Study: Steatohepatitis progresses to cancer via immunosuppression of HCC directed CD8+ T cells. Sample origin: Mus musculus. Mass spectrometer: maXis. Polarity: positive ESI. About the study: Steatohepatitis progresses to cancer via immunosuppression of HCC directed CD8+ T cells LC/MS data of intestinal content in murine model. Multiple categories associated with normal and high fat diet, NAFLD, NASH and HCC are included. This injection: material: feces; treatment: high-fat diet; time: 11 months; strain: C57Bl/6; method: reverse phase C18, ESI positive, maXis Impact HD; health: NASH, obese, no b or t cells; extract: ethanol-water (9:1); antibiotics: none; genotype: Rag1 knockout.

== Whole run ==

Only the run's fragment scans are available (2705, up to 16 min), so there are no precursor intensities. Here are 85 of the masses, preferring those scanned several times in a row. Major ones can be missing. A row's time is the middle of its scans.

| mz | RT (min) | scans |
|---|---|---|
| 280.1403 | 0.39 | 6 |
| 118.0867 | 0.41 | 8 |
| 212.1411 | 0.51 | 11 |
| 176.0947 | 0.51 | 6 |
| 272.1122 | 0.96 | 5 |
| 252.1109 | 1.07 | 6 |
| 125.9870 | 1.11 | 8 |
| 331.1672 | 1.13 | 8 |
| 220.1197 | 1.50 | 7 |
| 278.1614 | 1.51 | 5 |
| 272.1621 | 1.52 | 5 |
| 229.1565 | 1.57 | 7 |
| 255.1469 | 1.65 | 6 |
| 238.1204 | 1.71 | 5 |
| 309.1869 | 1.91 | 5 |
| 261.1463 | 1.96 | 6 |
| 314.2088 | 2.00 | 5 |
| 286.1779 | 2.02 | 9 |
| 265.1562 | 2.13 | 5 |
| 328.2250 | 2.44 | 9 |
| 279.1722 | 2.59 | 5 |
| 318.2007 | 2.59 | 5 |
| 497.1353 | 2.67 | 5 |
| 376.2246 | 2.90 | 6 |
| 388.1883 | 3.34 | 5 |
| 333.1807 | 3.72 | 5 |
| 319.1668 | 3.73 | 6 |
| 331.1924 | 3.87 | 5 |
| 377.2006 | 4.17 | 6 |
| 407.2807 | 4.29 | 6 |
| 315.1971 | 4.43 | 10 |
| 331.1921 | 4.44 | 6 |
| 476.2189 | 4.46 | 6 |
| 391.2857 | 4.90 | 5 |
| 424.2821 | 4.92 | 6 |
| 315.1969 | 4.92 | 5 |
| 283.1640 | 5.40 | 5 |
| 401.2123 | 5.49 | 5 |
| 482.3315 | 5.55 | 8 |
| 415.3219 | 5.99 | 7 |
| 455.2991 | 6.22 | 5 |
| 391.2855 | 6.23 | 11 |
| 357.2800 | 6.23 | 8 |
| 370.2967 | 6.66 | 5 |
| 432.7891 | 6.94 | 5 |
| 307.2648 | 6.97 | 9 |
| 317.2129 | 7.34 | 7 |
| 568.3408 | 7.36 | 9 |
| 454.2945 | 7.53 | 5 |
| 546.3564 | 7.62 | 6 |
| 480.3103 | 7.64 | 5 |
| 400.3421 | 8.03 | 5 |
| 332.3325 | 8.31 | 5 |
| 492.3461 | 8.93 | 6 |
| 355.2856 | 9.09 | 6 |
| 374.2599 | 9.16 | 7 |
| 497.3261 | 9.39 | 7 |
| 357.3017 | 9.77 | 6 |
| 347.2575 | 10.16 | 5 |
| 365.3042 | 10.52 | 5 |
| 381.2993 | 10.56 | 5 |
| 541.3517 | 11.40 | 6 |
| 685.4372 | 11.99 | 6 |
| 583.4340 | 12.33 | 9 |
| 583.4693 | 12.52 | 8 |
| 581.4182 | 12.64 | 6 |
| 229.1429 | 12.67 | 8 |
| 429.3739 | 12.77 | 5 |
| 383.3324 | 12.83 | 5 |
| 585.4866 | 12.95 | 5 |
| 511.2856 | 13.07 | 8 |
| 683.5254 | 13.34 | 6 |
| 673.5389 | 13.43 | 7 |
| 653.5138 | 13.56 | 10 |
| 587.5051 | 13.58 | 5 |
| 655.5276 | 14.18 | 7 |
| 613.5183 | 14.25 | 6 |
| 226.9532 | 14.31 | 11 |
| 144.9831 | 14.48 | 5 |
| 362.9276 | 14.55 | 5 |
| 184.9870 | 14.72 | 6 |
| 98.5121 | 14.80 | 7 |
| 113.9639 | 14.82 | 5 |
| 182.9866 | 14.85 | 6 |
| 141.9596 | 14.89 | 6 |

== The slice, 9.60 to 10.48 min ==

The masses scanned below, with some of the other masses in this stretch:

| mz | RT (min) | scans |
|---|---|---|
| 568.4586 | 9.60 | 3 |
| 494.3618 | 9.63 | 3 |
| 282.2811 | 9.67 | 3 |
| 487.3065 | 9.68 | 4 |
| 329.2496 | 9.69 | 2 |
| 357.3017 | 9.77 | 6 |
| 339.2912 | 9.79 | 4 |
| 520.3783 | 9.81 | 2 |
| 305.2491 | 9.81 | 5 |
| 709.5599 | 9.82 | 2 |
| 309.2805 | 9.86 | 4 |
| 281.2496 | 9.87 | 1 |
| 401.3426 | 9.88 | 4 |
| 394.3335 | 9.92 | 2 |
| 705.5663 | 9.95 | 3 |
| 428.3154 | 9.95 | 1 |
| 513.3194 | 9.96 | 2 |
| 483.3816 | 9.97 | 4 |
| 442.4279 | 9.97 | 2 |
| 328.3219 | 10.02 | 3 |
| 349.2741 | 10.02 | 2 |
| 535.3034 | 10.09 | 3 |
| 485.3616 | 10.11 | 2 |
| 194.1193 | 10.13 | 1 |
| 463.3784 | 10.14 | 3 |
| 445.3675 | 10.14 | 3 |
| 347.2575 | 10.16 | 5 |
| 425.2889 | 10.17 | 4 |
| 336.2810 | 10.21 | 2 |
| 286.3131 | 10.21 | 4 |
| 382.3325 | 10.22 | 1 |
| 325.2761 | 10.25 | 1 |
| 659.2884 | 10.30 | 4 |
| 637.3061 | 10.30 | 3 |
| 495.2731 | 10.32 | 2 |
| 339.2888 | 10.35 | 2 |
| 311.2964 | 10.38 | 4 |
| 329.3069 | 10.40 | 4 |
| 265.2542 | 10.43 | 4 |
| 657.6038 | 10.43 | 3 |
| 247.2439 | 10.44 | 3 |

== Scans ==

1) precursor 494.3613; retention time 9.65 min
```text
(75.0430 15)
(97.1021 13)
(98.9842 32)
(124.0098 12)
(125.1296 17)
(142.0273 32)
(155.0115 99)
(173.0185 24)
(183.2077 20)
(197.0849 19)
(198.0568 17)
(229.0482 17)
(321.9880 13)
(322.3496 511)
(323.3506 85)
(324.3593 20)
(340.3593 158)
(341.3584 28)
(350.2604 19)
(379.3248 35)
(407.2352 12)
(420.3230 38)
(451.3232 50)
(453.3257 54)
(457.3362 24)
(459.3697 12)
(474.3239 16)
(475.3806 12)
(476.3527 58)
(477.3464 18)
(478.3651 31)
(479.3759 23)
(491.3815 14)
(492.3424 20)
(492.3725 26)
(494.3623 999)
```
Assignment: Tentative: LPE O-20:1 (C25H52NO6P, [M+H]+). (ether lysophosphatidylethanolamine).
Fragment ions: m/z 494.3623 C25H53NO6P+ (precursor); m/z 476.3527 C25H51NO5P+ loss of H2O; m/z 340.3593 C22H46NO+ loss of C3H7O5P; m/z 322.3496 C22H44N+ loss of C3H9O6P; m/z 155.0115 C3H8O5P+

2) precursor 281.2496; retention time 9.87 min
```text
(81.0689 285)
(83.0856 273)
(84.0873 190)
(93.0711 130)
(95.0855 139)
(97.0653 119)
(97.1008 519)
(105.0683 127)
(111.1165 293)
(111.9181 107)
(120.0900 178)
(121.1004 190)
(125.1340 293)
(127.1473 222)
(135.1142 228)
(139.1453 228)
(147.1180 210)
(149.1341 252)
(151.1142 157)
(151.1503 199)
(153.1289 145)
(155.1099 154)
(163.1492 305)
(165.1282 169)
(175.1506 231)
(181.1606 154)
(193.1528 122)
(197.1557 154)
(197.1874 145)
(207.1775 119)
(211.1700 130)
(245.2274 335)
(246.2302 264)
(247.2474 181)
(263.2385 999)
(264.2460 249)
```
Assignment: The ion is C18H33O2+. Confidence 0.98.
Fragment ions: m/z 263.2385 C18H31O+ loss of H2O; m/z 245.2274 C18H29+ loss of 2 H2O; m/z 211.1700 C13H23O2+ loss of C5H10; m/z 197.1557 C12H21O2+ loss of C6H12; m/z 181.1606 C12H21O+ loss of C6H12O; m/z 165.1282 C11H17O+ loss of C7H16O; m/z 163.1492 C12H19+ loss of C6H14O2; m/z 153.1289 C10H17O+ loss of C8H16O; m/z 149.1341 C11H17+ loss of C7H16O2; m/z 147.1180 C11H15+; m/z 125.1340 C9H17+ loss of C9H16O2; m/z 111.1165 C8H15+ loss of C10H18O2; m/z 97.1008 C7H13+ loss of C11H20O2; m/z 97.0653 C6H9O+ loss of C12H24O; m/z 95.0855 C7H11+ loss of C11H22O2; m/z 93.0711 C7H9+ loss of C11H24O2; m/z 83.0856 C6H11+ loss of C12H22O2

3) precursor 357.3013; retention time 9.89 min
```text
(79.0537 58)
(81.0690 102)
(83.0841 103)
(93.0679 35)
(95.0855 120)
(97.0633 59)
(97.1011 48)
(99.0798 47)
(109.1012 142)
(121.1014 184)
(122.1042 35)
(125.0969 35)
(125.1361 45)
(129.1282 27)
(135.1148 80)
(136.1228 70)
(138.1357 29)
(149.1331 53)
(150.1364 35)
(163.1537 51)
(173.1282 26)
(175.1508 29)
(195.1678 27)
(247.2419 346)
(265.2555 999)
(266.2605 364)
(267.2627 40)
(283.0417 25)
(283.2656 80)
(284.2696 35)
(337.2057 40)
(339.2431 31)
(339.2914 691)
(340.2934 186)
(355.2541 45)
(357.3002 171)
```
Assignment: C21H40O4, [M+H]+: MG 18:1 or an isomer (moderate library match). Class: monoacylglycerol.
Fragment ions: m/z 357.3002 C21H41O4+ (precursor); m/z 339.2914 C21H39O3+ loss of H2O; m/z 283.2656 C18H35O2+ loss of C3H6O2; m/z 265.2555 C18H33O+ loss of C3H8O3; m/z 247.2419 C18H31+; m/z 149.1331 C11H17+; m/z 125.0969 C8H13O+; m/z 121.1014 C9H13+; m/z 109.1012 C8H13+; m/z 97.1011 C7H13+; m/z 95.0855 C7H11+; m/z 79.0537 C6H7+

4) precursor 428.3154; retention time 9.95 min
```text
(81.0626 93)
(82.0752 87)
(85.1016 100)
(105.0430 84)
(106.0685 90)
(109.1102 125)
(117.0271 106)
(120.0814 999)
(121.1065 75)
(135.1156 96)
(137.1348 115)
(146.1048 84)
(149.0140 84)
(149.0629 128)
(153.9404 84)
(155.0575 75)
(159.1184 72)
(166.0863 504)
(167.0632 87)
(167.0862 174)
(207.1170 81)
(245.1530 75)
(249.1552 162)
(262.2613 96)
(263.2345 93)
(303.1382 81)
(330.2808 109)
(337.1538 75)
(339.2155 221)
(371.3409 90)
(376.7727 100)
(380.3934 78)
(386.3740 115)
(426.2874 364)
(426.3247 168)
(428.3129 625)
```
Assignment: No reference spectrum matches. No confident formula. Small ions: 159.1184 C12H15+, 120.0814 C8H10N+, 85.1016 C6H13+.

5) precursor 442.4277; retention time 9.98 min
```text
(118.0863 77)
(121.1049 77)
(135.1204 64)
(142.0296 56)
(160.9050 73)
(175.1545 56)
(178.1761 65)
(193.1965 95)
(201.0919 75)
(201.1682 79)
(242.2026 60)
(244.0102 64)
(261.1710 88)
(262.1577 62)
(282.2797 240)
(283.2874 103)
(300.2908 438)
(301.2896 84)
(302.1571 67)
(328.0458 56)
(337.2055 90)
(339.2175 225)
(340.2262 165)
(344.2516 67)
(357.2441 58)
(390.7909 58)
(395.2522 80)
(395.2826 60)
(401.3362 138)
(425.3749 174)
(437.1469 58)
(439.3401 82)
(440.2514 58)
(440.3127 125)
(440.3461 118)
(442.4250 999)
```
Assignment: Ion formula probably C27H56NO3+.

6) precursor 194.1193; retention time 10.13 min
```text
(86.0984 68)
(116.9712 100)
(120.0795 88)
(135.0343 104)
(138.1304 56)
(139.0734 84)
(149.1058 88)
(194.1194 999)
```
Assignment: Ion formula probably C11H16NO2+. A better scan would help confirm this.

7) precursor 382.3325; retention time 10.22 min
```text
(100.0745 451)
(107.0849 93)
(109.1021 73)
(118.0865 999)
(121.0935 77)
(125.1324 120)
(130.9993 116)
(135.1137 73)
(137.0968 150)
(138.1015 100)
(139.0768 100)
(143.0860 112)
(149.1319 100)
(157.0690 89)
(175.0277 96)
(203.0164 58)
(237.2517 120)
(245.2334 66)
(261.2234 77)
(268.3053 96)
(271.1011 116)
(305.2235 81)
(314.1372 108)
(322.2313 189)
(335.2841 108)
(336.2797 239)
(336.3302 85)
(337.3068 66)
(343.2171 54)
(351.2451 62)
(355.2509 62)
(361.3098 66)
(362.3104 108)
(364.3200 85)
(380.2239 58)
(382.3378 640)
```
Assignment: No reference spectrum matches. No confident formula. Small ions: 143.0860 C11H11+, 139.0768 C8H11O2+, 125.1324 C9H17+, 118.0865 C5H12NO2+, 109.1021 C8H13+.

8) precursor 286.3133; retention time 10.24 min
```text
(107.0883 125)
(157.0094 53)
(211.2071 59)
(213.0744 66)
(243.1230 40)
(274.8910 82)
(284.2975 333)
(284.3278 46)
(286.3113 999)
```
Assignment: Ion formula probably C18H40NO+. A better scan would help confirm this.

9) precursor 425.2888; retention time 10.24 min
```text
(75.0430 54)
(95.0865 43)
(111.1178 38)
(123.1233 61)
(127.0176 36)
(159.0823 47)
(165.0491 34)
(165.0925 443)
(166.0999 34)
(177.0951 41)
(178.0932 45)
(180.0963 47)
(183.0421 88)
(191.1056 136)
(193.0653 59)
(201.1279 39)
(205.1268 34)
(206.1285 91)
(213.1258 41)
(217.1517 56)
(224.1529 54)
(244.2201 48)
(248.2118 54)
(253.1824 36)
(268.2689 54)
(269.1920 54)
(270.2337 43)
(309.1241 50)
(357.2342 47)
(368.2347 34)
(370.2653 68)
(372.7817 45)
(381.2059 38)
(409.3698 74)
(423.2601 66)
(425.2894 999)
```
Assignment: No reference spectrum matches. No confident formula. Small ions: 111.1178 C8H15+, 95.0865 C7H11+.

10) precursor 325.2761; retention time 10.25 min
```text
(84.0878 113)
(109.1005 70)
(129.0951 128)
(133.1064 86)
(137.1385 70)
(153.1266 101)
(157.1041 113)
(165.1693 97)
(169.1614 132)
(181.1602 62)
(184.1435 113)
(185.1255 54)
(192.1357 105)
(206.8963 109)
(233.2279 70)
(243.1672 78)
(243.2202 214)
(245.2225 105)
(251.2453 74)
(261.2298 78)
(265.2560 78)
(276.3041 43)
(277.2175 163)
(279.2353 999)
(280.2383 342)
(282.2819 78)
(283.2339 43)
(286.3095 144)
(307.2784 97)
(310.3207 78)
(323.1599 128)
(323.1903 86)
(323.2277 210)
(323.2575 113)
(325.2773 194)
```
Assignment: The ion is C20H37O3+. A better scan would help confirm this. Much of the strong signal is not assigned to this ion.

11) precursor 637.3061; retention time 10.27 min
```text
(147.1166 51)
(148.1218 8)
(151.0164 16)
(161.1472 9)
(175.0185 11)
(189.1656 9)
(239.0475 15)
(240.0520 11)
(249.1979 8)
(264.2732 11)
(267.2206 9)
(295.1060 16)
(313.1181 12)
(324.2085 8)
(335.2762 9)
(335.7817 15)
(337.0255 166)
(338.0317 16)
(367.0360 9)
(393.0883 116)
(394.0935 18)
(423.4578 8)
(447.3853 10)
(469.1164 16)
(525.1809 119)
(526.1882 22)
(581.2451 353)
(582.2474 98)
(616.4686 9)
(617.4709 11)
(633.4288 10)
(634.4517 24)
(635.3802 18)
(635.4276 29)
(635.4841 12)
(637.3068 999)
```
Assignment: Ion formula probably C33H51O8P2+. Confidence 0.58.
Fragment ions: m/z 637.3068 C33H51O8P2+ (precursor); m/z 581.2451 C29H43O8P2+ loss of C4H8; m/z 525.1809 C25H35O8P2+ loss of C8H16; m/z 393.0883 C15H23O8P2+; m/z 337.0255 C11H15O8P2+; m/z 239.0475 C11H12O4P+; m/z 151.0164 C4H8O4P+; m/z 147.1166 C11H15+
Chance of each structure for C33H50O8P2 [M+H]+: CC(C)(C)c1ccc(OP2(=O)OCC3(CO2)COP(=O)(Oc2ccc(C(C)(C)C)cc2C(C)(C)C)OC3)c(C(C)(C)C)c1 (0.47); not listed (0.53)

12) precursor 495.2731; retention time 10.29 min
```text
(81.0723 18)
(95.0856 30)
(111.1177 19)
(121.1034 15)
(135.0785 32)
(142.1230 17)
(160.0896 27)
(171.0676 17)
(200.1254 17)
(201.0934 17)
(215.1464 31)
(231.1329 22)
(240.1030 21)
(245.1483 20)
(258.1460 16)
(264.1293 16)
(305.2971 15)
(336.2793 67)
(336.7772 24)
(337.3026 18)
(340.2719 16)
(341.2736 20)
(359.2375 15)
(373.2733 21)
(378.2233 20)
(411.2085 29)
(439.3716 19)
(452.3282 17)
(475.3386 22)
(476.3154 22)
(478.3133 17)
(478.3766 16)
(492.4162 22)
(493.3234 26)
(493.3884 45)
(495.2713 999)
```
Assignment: Ion formula probably C28H40NaO6+.

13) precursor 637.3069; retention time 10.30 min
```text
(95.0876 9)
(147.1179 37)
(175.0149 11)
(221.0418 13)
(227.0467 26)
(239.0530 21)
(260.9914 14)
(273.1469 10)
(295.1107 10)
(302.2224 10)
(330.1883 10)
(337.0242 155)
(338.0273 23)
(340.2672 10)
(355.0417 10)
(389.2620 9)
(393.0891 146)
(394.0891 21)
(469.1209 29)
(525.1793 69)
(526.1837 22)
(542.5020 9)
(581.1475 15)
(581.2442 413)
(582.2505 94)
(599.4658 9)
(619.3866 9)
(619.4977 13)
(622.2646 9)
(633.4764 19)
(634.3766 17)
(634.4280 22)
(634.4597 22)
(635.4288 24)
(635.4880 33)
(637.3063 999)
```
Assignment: Ion formula probably C33H51O8P2+. Confidence 0.58.
Fragment ions: m/z 637.3063 C33H51O8P2+ (precursor); m/z 581.2442 C29H43O8P2+ loss of C4H8; m/z 469.1209 C21H27O8P2+ loss of C12H24; m/z 393.0891 C15H23O8P2+; m/z 337.0242 C11H15O8P2+; m/z 227.0467 C10H12O4P+; m/z 147.1179 C11H15+
Chance of each structure for C33H50O8P2 [M+H]+: CC(C)(C)c1ccc(OP2(=O)OCC3(CO2)COP(=O)(Oc2ccc(C(C)(C)C)cc2C(C)(C)C)OC3)c(C(C)(C)C)c1 (0.47); not listed (0.53)

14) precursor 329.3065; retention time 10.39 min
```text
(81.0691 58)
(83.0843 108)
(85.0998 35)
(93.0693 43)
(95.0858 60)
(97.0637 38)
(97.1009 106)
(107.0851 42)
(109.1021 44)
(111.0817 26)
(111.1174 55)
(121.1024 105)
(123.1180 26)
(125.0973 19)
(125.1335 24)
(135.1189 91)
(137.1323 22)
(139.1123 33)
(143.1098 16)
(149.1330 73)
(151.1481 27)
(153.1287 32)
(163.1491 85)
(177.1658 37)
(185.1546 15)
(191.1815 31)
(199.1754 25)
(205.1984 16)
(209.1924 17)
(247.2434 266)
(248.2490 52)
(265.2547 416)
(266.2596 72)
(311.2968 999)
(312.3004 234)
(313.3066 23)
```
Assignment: Level 3: related to the [M+H]+ ion of Methyl 12-hydroxyoctadecanoate, CCCCCCC(O)CCCCCCCCCCC(=O)OC, with +CH2 (+14.0157 Da). Likely C20H40O3, observed as [M+H]+. Likely change: one more CH2 (methylated form or homolog). The link is tentative.
Fragment ions: m/z 311.2968 C20H39O2+ loss of H2O; m/z 265.2547 C18H33O+; m/z 247.2434 C18H31+; m/z 185.1546 C11H21O2+ loss of C9H20O; m/z 177.1658 C13H21+; m/z 163.1491 C12H19+; m/z 153.1287 C10H17O+; m/z 151.1481 C11H19+; m/z 149.1330 C11H17+; m/z 139.1123 C9H15O+; m/z 137.1323 C10H17+; m/z 125.1335 C9H17+; m/z 125.0973 C8H13O+; m/z 123.1180 C9H15+; m/z 121.1024 C9H13+; m/z 111.1174 C8H15+; m/z 111.0817 C7H11O+; m/z 109.1021 C8H13+; m/z 107.0851 C8H11+; m/z 97.1009 C7H13+; m/z 95.0858 C7H11+

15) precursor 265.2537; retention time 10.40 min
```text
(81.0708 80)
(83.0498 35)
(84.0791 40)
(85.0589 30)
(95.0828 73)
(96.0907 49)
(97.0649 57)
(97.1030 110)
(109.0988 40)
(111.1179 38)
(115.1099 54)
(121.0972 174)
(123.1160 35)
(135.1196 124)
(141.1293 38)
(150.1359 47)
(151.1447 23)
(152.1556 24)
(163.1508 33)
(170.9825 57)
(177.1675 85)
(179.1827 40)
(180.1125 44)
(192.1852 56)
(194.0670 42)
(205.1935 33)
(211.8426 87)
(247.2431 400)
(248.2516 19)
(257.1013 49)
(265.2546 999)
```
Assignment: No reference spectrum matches. No confident formula. Neutral losses: H2O to 247.2431. Small ions: 111.1179 C8H15+, 83.0498 C5H7O+, 81.0708 C6H9+.

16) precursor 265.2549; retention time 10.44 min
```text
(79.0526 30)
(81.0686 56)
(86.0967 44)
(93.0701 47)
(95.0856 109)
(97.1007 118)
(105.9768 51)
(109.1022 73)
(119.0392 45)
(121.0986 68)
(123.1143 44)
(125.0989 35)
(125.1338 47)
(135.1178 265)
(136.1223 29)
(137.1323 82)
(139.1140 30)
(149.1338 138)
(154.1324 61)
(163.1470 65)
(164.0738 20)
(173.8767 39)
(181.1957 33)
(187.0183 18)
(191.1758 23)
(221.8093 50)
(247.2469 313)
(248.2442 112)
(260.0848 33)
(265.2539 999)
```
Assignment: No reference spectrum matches. No confident formula. Small ions: 149.1338 C11H17+, 135.1178 C10H15+, 125.1338 C9H17+, 109.1022 C8H13+.

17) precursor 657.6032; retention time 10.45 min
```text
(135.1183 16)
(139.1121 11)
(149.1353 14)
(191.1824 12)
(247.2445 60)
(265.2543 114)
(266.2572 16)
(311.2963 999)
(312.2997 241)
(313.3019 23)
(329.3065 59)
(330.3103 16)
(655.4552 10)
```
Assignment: Elutes with scan 14, and together they fit one molecule, C20H40O3, as [M+H]+ there and [2M+H]+ here. So this ion is probably C40H81O6+.
Fragment ions: m/z 329.3065 C20H41O3+; m/z 311.2963 C20H39O2+; m/z 265.2543 C18H33O+; m/z 247.2445 C18H31+

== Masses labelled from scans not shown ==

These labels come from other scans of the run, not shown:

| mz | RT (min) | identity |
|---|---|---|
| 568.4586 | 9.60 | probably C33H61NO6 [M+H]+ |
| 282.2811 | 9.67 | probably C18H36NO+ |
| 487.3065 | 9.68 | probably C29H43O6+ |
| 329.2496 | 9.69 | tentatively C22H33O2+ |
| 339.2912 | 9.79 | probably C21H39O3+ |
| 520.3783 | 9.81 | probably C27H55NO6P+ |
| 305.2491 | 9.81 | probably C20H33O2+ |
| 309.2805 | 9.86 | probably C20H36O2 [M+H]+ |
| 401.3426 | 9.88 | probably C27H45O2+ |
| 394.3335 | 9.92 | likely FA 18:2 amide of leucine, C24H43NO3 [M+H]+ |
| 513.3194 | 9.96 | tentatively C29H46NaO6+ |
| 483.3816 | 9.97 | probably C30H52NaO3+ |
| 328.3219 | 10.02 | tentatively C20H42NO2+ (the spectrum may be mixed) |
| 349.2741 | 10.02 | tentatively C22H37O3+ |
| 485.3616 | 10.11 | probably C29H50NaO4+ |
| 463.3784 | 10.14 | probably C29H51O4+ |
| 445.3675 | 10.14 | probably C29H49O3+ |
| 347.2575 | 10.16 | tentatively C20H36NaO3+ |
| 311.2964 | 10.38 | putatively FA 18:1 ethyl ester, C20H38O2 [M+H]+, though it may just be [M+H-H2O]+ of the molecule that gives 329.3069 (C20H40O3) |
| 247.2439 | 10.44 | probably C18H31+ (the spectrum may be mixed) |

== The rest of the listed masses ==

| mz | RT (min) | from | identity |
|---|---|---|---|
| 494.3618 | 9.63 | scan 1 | tentatively LPE O-20:1 or an isomer, C25H52NO6P [M+H]+ |
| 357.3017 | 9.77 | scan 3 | tentatively MG 18:1 or an isomer, C21H40O4 [M+H]+ |
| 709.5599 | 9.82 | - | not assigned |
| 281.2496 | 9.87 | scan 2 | C18H33O2+ |
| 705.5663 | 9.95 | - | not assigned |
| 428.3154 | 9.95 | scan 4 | not assigned |
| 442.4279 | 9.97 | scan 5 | tentatively C27H56NO3+ |
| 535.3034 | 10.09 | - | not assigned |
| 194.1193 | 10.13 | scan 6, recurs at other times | tentatively C11H16NO2+ (perhaps background, or a peak's tail) |
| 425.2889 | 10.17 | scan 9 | not assigned |
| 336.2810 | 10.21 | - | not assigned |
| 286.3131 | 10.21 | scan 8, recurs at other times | tentatively C18H40NO+ (perhaps background, or a peak's tail) |
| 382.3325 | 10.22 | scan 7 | not assigned |
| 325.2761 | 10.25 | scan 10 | probably C20H37O3+ (the spectrum may be mixed) |
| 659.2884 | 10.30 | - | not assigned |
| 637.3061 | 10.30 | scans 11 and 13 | tentatively C33H51O8P2+ |
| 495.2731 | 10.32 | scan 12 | tentatively C28H40NaO6+ |
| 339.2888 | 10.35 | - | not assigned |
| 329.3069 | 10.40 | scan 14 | probably C20H40O3 [M+H]+ |
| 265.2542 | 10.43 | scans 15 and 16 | not assigned |
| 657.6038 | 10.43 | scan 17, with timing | probably [2M+H]+ of the molecule that gives 329.3069 (C20H40O3) |

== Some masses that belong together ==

- At 10.40 min, 2 masses probably come from one molecule, C20H40O3: 329.3069 [M+H]+ and 657.6038 [2M+H]+.